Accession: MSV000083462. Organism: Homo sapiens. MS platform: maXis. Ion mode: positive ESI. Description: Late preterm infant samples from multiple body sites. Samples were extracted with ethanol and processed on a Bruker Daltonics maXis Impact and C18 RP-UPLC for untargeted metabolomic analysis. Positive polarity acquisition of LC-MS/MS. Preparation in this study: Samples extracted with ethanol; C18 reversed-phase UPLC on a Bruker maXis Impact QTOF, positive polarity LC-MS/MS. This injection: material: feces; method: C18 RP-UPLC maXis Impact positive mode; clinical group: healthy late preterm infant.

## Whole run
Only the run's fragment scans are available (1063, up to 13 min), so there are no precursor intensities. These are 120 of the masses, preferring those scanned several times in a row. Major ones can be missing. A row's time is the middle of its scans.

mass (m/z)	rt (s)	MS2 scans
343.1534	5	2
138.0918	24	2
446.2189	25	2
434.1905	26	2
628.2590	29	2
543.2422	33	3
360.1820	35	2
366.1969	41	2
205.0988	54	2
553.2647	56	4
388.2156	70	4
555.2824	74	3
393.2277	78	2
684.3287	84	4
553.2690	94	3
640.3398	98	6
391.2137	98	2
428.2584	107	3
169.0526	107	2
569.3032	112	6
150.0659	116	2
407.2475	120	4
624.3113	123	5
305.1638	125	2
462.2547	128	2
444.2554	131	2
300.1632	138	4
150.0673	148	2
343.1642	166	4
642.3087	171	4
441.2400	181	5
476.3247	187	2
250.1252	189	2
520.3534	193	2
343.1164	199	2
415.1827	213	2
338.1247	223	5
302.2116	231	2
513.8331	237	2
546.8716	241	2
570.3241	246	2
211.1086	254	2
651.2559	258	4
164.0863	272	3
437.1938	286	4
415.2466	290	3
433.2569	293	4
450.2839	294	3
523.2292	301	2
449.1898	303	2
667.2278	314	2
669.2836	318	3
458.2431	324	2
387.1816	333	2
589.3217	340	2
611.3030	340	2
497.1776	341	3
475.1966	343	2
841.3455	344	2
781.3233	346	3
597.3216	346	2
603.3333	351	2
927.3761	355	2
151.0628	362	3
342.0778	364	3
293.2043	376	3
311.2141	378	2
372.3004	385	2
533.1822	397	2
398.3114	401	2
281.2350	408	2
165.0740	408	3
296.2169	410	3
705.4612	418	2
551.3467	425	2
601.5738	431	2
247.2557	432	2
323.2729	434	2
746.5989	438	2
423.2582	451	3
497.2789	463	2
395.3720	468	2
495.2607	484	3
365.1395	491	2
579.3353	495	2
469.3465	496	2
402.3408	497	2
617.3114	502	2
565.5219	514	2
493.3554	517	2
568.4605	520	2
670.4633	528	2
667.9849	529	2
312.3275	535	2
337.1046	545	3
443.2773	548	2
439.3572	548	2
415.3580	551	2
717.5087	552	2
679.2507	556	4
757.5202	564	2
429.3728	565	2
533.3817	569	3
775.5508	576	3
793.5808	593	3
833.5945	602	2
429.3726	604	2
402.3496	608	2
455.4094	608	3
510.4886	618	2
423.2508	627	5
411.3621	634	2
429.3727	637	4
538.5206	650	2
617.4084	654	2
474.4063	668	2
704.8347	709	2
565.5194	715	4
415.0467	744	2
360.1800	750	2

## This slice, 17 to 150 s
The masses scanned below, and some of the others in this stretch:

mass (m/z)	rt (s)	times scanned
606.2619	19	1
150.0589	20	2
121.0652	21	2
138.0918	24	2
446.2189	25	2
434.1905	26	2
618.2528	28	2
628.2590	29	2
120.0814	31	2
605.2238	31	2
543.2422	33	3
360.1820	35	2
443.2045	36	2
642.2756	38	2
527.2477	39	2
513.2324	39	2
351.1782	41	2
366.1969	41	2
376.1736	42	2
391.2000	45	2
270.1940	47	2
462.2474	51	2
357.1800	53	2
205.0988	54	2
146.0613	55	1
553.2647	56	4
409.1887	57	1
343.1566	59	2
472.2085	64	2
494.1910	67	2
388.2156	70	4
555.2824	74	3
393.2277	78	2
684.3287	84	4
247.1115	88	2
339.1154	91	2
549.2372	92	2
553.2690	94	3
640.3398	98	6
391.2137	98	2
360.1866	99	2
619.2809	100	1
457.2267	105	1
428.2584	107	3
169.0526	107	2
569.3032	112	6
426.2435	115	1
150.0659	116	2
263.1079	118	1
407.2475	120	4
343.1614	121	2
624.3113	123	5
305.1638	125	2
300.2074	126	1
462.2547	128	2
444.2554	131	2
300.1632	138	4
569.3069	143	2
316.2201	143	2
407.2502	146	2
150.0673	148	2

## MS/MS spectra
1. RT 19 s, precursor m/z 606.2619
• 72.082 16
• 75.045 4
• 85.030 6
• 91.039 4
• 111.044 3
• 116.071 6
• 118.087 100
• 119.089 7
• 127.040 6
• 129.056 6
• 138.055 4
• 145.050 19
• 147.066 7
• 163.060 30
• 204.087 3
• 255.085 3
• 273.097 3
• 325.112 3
Tentative composition C23H44NO17+.
Assigned peaks: 163.060: C6H11O5+; 147.066: C6H11O4+; 145.050: C6H9O4+; 129.056: C6H9O3+; 127.040: C6H7O3+; 118.087: C5H12NO2+; 116.071: C5H10NO2+; 91.039: C3H7O3+; 85.030: C4H5O2+; 72.082: C4H10N+

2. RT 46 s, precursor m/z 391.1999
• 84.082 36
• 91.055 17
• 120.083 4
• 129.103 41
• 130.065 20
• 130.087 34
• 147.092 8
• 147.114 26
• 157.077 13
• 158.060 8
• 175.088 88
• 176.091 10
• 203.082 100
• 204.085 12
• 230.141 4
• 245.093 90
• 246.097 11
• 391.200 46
Ion C19H27N4O5+, likely [M+H]+ of C19H26N4O5; structure open. Class: Carboxylic acids and derivatives.
Ranked candidates for C19H26N4O5 [M+H]+: NCCCCC(NC(=O)CC1NC(=O)C(Cc2ccccc2)NC1=O)C(=O)O (in silico): 19%; other: 81%
Assigned peaks: 391.200: C19H27N4O5+ precursor; 245.093: C13H13N2O3+; 203.082: C11H11N2O2+; 175.088: C10H11N2O+; 158.060: C10H8NO+; 157.077: C10H9N2+; 147.114: C6H15N2O2+; 147.092: C9H11N2+; 130.087: C6H12NO2+; 130.065: C9H8N+; 129.103: C6H13N2O+; 120.083: C8H10N+; 91.055: C7H7+; 84.082: C5H10N+

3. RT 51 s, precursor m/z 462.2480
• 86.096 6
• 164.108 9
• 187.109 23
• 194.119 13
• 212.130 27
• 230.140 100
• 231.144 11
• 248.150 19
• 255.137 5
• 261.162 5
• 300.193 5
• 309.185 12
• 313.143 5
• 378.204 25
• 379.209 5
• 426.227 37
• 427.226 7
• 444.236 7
Ion C20H36N3O9+, likely [M+H]+ of C20H35N3O9; structure open. Class: Carboxylic acids and derivatives.
Ranked candidates for C20H35N3O9 [M+H]+: CCC(C)C(NCC(=O)C(O)C(O)C(O)CO)C(=O)N1CCCC1C(=O)NC(C)C(=O)O (in silico): 9%; CC(C)CC(NCC(=O)C(O)C(O)C(O)CO)C(=O)N1CCCC1C(=O)NC(C)C(=O)O (in silico): 9%; other: 82%
Assigned peaks: 444.236: C20H34N3O8+ (H2O lost); 426.227: C20H32N3O7+ (2 H2O lost); 378.204: C19H28N3O5+; 300.193: C14H26N3O4+; 248.150: C11H22NO5+; 230.140: C11H20NO4+; 212.130: C11H18NO3+; 194.119: C11H16NO2+; 187.109: C8H15N2O3+; 164.108: C10H14NO+; 86.096: C5H12N+

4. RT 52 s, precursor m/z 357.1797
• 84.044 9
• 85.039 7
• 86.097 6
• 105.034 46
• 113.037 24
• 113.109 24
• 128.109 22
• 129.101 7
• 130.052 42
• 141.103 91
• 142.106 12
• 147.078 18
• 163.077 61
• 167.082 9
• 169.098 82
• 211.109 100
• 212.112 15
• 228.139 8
Ion C15H25N4O6+, likely [M+H]+ of C15H24N4O6; structure open. Class: Carboxylic acids and derivatives.
Ranked candidates for C15H24N4O6 [M+H]+: CC(C)CC1NC(=O)C(CC(=O)NC(CCC(N)=O)C(=O)O)NC1=O (in silico): 15%; other: 85%
Assigned peaks: 211.109: C10H15N2O3+; 169.098: C8H13N2O2+; 167.082: C8H11N2O2+; 163.077: C10H11O2+; 147.078: C5H11N2O3+; 141.103: C7H13N2O+; 130.052: C5H8NO3+; 129.101: C6H13N2O+; 128.109: C7H14NO+; 113.109: C6H13N2+; 113.037: C9H5+; 105.034: C7H5O+; 86.097: C5H12N+; 85.039: C3H5N2O+; 84.044: C4H6NO+

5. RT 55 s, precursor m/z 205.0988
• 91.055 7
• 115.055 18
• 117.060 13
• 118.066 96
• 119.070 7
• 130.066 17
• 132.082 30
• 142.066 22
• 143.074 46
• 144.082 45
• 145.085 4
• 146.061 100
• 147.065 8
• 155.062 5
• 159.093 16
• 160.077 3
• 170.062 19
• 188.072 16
Neutral formula C11H12N2O2 ([M+H]+); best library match Tryptophan, SMILES NC(Cc1c[nH]c2ccccc12)C(=O)O. No standard was run, so an isomer is possible. Belongs to Organoheterocyclic compounds / Indoles and derivatives.
Assigned peaks: 188.072: C11H10NO2+ (NH3 lost); 170.062: C11H8NO+ (H2O + NH3 lost); 159.093: C10H11N2+ tryptophan immonium; 146.061: C9H8NO+ (C2H5NO lost); 144.082: C10H10N+ (CH3NO2 lost); 142.066: C10H8N+ (CH5NO2 lost); 132.082: C9H10N+ (C2H3NO2 lost); 130.066: C9H8N+ indolylmethyl (quinolinium); 118.066: C8H8N+ (C3H5NO2 lost); 115.055: C9H7+ (C2H6N2O2 lost); 91.055: C7H7+

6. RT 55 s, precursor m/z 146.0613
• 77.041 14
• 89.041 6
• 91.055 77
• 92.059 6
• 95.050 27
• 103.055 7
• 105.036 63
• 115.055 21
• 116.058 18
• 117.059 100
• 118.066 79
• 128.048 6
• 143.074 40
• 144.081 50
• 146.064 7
Composition C9H8NO+; not identified further. This scan alone may not settle the call.
Assigned peaks: 128.048: C9H6N+ (H2O lost); 118.066: C8H8N+ (CO lost); 103.055: C8H7+ (HNCO lost); 91.055: C7H7+ (C2HNO lost)

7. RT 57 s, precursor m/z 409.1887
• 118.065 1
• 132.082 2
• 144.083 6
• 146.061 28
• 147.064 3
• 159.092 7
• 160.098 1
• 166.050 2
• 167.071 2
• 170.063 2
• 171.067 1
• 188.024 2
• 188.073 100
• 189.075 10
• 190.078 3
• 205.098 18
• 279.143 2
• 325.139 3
Elutes with scan 5, and the two masses fit one molecule, C11H12N2O2, as [M+H]+ there and [2M+H]+ here. So this ion is probably C22H25N4O4+.
Assigned peaks: 205.098: C11H13N2O2+; 188.073: C11H10NO2+; 159.092: C10H11N2+; 146.061: C9H8NO+; 144.083: C10H10N+

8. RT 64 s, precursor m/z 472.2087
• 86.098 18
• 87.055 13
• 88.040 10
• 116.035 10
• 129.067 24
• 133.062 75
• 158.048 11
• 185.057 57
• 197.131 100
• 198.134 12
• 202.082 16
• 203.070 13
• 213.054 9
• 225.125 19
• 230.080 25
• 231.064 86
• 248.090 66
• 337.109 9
Ion C19H30N5O9+, likely [M+H]+ of C19H29N5O9; structure open.
Assigned peaks: 225.125: C11H17N2O3+; 203.070: C12H11O3+; 202.082: C7H12N3O4+; 185.057: C7H9N2O4+; 133.062: C4H9N2O3+; 129.067: C5H9N2O2+; 116.035: C4H6NO3+; 88.040: C3H6NO2+; 87.055: C3H7N2O+; 86.098: C5H12N+

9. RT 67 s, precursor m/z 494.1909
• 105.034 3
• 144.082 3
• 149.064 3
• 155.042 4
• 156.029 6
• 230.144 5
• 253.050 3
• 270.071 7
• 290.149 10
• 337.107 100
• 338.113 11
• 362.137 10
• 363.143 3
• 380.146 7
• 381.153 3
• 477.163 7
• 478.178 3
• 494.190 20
Comes out with scan 8, and the two masses fit one molecule, C19H29N5O9, as [M+H]+ there and [M+Na]+ here. The ion is then C19H29N5NaO9+.
Assigned peaks: 494.190: C19H29N5NaO9+ precursor; 477.163: C19H26N4NaO9+ (NH3 lost)

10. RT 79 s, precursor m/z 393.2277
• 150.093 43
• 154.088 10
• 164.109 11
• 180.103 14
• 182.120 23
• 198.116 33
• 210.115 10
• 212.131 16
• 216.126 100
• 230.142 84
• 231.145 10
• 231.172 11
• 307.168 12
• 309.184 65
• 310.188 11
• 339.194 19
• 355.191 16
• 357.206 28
Ion C17H33N2O8+, likely [M+H]+ of C17H32N2O8; structure open. Class: Carboxylic acids and derivatives.
Assigned peaks: 357.206: C17H29N2O6+ (2 H2O lost); 339.194: C17H27N2O5+ (3 H2O lost); 309.184: C16H25N2O4+; 307.168: C16H23N2O4+; 231.172: C11H23N2O3+; 216.126: C10H18NO4+; 210.115: C11H16NO3+; 182.120: C10H16NO2+; 180.103: C10H14NO2+; 164.109: C10H14NO+; 154.088: C8H12NO2+; 150.093: C9H12NO+

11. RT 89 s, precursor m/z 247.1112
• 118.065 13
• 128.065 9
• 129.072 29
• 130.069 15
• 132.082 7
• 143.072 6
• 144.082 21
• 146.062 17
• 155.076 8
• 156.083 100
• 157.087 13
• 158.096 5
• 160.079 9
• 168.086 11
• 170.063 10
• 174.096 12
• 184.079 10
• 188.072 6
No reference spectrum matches. Formula candidates: C10H19N2O3S+ 0.65. If right, neutral C10H18N2O3S, [M+H]+. Assuming C10H19N2O3S+: fragments: 184.079 C9H14NOS+, 174.096 C8H16NOS+, 170.063 C8H12NOS+, 168.086 C9H14NS+, 160.079 C7H14NOS+, 156.083 C8H14NS+, 144.082 C10H10N+, 143.072 C7H11O3+, 132.082 C9H10N+, 130.069 C6H12NS+, 129.072 C10H9+, 118.065 C8H8N+.

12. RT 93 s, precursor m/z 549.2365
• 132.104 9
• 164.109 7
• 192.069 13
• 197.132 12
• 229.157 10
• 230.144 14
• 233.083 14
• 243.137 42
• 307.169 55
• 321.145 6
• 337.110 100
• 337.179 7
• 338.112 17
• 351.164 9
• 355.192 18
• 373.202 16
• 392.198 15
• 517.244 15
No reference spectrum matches. No formula scored well. Losses from the precursor: C6H8O6 to 373.202.

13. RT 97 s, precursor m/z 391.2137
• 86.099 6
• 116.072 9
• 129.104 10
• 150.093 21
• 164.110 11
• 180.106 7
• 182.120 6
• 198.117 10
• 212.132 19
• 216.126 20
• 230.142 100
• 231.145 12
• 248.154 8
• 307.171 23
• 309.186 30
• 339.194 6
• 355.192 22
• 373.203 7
Ion C17H31N2O8+, likely [M+H]+ of C17H30N2O8; structure open. Class: Carboxylic acids and derivatives.
Ranked candidates for C17H30N2O8 [M+H]+: CC(C)CC(NCC(=O)C(O)C(O)C(O)CO)C(=O)N1CCCC1C(=O)O (in silico): 17%; CCC(C)C(NCC(=O)C(O)C(O)C(O)CO)C(=O)N1CCCC1C(=O)O (in silico): 3%; other: 80%
Assigned peaks: 216.126: C10H18NO4+; 182.120: C10H16NO2+; 150.093: C9H12NO+; 129.104: C6H13N2O+; 116.072: C5H10NO2+; 86.099: C5H12N+

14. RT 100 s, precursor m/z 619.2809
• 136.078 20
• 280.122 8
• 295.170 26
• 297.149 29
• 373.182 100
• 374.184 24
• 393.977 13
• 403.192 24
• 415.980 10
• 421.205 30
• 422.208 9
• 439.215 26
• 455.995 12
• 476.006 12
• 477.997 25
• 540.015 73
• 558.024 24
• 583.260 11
Tentative composition C27H43N2O14+. This scan alone may not settle the call.
Assigned peaks: 403.192: C14H31N2O11+; 373.182: C13H29N2O10+; 295.170: C20H23O2+; 136.078: C8H10NO+

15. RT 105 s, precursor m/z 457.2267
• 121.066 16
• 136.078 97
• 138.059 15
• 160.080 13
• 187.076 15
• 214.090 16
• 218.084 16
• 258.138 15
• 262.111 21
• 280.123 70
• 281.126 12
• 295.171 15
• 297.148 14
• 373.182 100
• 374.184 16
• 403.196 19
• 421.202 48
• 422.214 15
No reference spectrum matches. No formula scored well. Losses from the precursor: 2 H2O to 421.202, 3 H2O to 403.196, C6H10O5 to 295.171.

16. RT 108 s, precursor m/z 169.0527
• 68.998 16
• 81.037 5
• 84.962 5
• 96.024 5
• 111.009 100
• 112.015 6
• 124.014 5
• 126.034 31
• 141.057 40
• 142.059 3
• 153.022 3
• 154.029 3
Tentatively 2,6-Dimethoxyquinone, COC1=CC(=O)C=C(OC)C1=O (C8H8O4, [M+H]+). Class: Organooxygen compounds.
Ranked candidates for C8H8O4 [M+H]+: 2,6-Dimethoxyquinone, COC1=CC(=O)C=C(OC)C1=O: 60%; 2,5-Dimethoxy-1,4-benzoquinone, COC1=CC(=O)C(OC)=CC1=O: 14%; 4,5-dimethoxycyclohexa-3,5-diene-1,2-dione, COC1=CC(=O)C(=O)C=C1OC: 5%; 3,5-dimethoxycyclohexa-3,5-diene-1,2-dione, COC1=CC(=O)C(=O)C(OC)=C1: 4%; other: 17%
Assigned peaks: 141.057: C7H9O3+ (CO lost); 111.009: C5H3O3+ (C3H6O lost); 68.998: C3HO2+

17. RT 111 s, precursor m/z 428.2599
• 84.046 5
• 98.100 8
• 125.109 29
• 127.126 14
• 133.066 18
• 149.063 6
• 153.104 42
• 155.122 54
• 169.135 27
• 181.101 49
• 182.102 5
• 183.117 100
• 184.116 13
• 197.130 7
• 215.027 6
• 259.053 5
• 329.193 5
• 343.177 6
Tentative composition C20H35N4O6+. The selected precursor is its M+1 isotope peak.

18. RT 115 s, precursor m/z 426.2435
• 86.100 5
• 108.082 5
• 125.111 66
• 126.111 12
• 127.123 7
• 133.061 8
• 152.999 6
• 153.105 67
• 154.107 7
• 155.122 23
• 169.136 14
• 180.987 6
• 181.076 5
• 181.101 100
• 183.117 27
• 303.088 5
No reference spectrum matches. No formula scored well. By mass alone: 169.136 C9H17N2O+, 127.123 C7H15N2+, 108.082 C7H10N+.

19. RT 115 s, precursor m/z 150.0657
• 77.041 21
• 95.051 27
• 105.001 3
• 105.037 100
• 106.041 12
Tentative composition C7H8N3O+. This scan alone may not settle the call. Much of the strong signal is not assigned to this ion.

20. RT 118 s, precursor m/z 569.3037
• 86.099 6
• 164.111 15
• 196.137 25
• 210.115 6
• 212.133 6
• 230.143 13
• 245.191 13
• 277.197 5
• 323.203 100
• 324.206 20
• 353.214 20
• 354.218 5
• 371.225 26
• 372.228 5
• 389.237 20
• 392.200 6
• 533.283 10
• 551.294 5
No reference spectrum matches. Formula candidates: C25H50N2O8PS+ 0.13. Losses from the precursor: 2 H2O to 533.283, C6H12O6 to 389.237.

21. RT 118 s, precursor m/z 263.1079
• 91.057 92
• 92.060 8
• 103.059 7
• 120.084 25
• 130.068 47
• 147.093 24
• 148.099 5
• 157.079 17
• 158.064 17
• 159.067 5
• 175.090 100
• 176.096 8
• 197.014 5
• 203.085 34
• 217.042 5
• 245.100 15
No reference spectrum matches. Formula candidates: C10H19N2O4S+ 0.34. Losses from the precursor: C2H4O2 to 203.085.

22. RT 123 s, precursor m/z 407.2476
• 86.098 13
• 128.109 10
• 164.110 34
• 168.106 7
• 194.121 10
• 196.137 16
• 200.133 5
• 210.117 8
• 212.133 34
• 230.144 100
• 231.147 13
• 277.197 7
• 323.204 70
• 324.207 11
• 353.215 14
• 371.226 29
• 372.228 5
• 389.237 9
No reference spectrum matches. No formula scored well. Losses from the precursor: 2 H2O to 371.226, 3 H2O to 353.215. By mass alone: 128.109 C7H14NO+, 86.098 C5H12N+.

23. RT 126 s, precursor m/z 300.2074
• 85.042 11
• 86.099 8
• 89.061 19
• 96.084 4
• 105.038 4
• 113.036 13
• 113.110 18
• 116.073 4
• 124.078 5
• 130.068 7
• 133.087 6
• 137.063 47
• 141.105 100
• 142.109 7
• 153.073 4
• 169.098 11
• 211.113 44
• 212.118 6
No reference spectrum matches. No formula scored well. By mass alone: 124.078 C7H10NO+, 89.061 C4H9O2+, 86.099 C5H12N+. Commonly read as 89.061 (polyethylene glycol unit), though other structures fit.

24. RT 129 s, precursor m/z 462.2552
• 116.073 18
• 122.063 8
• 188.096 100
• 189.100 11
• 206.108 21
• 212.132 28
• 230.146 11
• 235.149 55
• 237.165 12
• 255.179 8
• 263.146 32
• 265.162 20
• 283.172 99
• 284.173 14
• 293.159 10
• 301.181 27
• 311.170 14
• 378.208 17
Tentative composition C19H36N5O8+. Another ion of the same compound would help confirm this.
Assigned peaks: 293.159: C13H25O7+; 116.073: C5H10NO2+

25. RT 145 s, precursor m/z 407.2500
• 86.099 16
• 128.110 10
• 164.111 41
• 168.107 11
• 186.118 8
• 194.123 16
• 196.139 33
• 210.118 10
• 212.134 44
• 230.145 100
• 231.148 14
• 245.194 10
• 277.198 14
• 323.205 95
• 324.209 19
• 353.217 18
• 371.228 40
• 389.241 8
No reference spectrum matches. No formula scored well. Losses from the precursor: 2 H2O to 371.228, 3 H2O to 353.217, C6H10O5 to 245.194.

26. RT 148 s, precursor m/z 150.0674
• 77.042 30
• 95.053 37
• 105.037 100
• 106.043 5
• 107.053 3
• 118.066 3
Ion C7H8N3O+, likely [M+H]+ of C7H7N3O; structure open. Much of the strong signal is not assigned to this ion.

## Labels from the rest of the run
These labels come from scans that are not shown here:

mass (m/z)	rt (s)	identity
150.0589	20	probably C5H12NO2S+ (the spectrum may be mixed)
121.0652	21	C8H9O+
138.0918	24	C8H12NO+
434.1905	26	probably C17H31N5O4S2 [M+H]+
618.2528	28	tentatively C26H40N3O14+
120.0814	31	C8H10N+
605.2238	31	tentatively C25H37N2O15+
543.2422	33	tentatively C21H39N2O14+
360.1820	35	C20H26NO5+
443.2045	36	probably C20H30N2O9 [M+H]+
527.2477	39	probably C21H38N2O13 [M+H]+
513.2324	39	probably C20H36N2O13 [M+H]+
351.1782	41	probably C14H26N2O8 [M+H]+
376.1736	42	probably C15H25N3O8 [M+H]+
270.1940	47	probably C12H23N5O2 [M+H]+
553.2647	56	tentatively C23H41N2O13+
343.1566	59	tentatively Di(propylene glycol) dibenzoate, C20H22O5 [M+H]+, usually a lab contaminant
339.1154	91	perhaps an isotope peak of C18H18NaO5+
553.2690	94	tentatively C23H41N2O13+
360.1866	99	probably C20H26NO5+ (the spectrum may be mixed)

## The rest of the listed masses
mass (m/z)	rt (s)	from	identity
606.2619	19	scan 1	tentatively C23H44NO17+
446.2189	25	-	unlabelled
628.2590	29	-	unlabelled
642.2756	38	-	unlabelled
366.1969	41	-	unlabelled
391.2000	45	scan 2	probably C19H26N4O5 [M+H]+
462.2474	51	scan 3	probably C20H35N3O9 [M+H]+
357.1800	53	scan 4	probably C15H24N4O6 [M+H]+
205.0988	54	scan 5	putatively Tryptophan, C11H12N2O2 [M+H]+
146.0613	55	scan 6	probably C9H8NO+
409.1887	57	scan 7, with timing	probably [2M+H]+ of the molecule that gives 205.0988 (putatively Tryptophan)
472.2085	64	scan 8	probably C19H29N5O9 [M+H]+
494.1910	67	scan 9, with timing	probably [M+Na]+ of the molecule that gives 472.2085 (C19H29N5O9)
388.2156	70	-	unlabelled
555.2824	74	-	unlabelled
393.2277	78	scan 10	probably C17H32N2O8 [M+H]+
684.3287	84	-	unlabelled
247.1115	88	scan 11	unlabelled
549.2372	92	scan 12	unlabelled
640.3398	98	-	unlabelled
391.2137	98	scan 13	probably C17H30N2O8 [M+H]+
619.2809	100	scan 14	tentatively C27H43N2O14+
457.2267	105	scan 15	unlabelled
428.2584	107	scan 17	perhaps an isotope peak of C20H35N4O6+
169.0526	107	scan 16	tentatively 2,6-Dimethoxyquinone, C8H8O4 [M+H]+
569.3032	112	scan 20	unlabelled
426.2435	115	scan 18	unlabelled
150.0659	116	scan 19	tentatively C7H8N3O+ (the spectrum may be mixed)
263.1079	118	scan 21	unlabelled
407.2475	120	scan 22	unlabelled
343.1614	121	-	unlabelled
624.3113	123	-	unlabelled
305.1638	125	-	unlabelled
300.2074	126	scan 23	unlabelled
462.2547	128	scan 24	tentatively C19H36N5O8+
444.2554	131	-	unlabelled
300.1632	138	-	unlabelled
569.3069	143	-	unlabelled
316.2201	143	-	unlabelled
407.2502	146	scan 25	unlabelled
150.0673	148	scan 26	probably C7H7N3O [M+H]+ (the spectrum may be mixed)

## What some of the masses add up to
- At 54 s, 2 masses probably come from one molecule, putatively Tryptophan (C11H12N2O2): 205.0988 [M+H]+ and 409.1887 [2M+H]+.
- At 64 s, 2 masses probably come from one molecule, C19H29N5O9: 472.2085 [M+H]+ and 494.1910 [M+Na]+.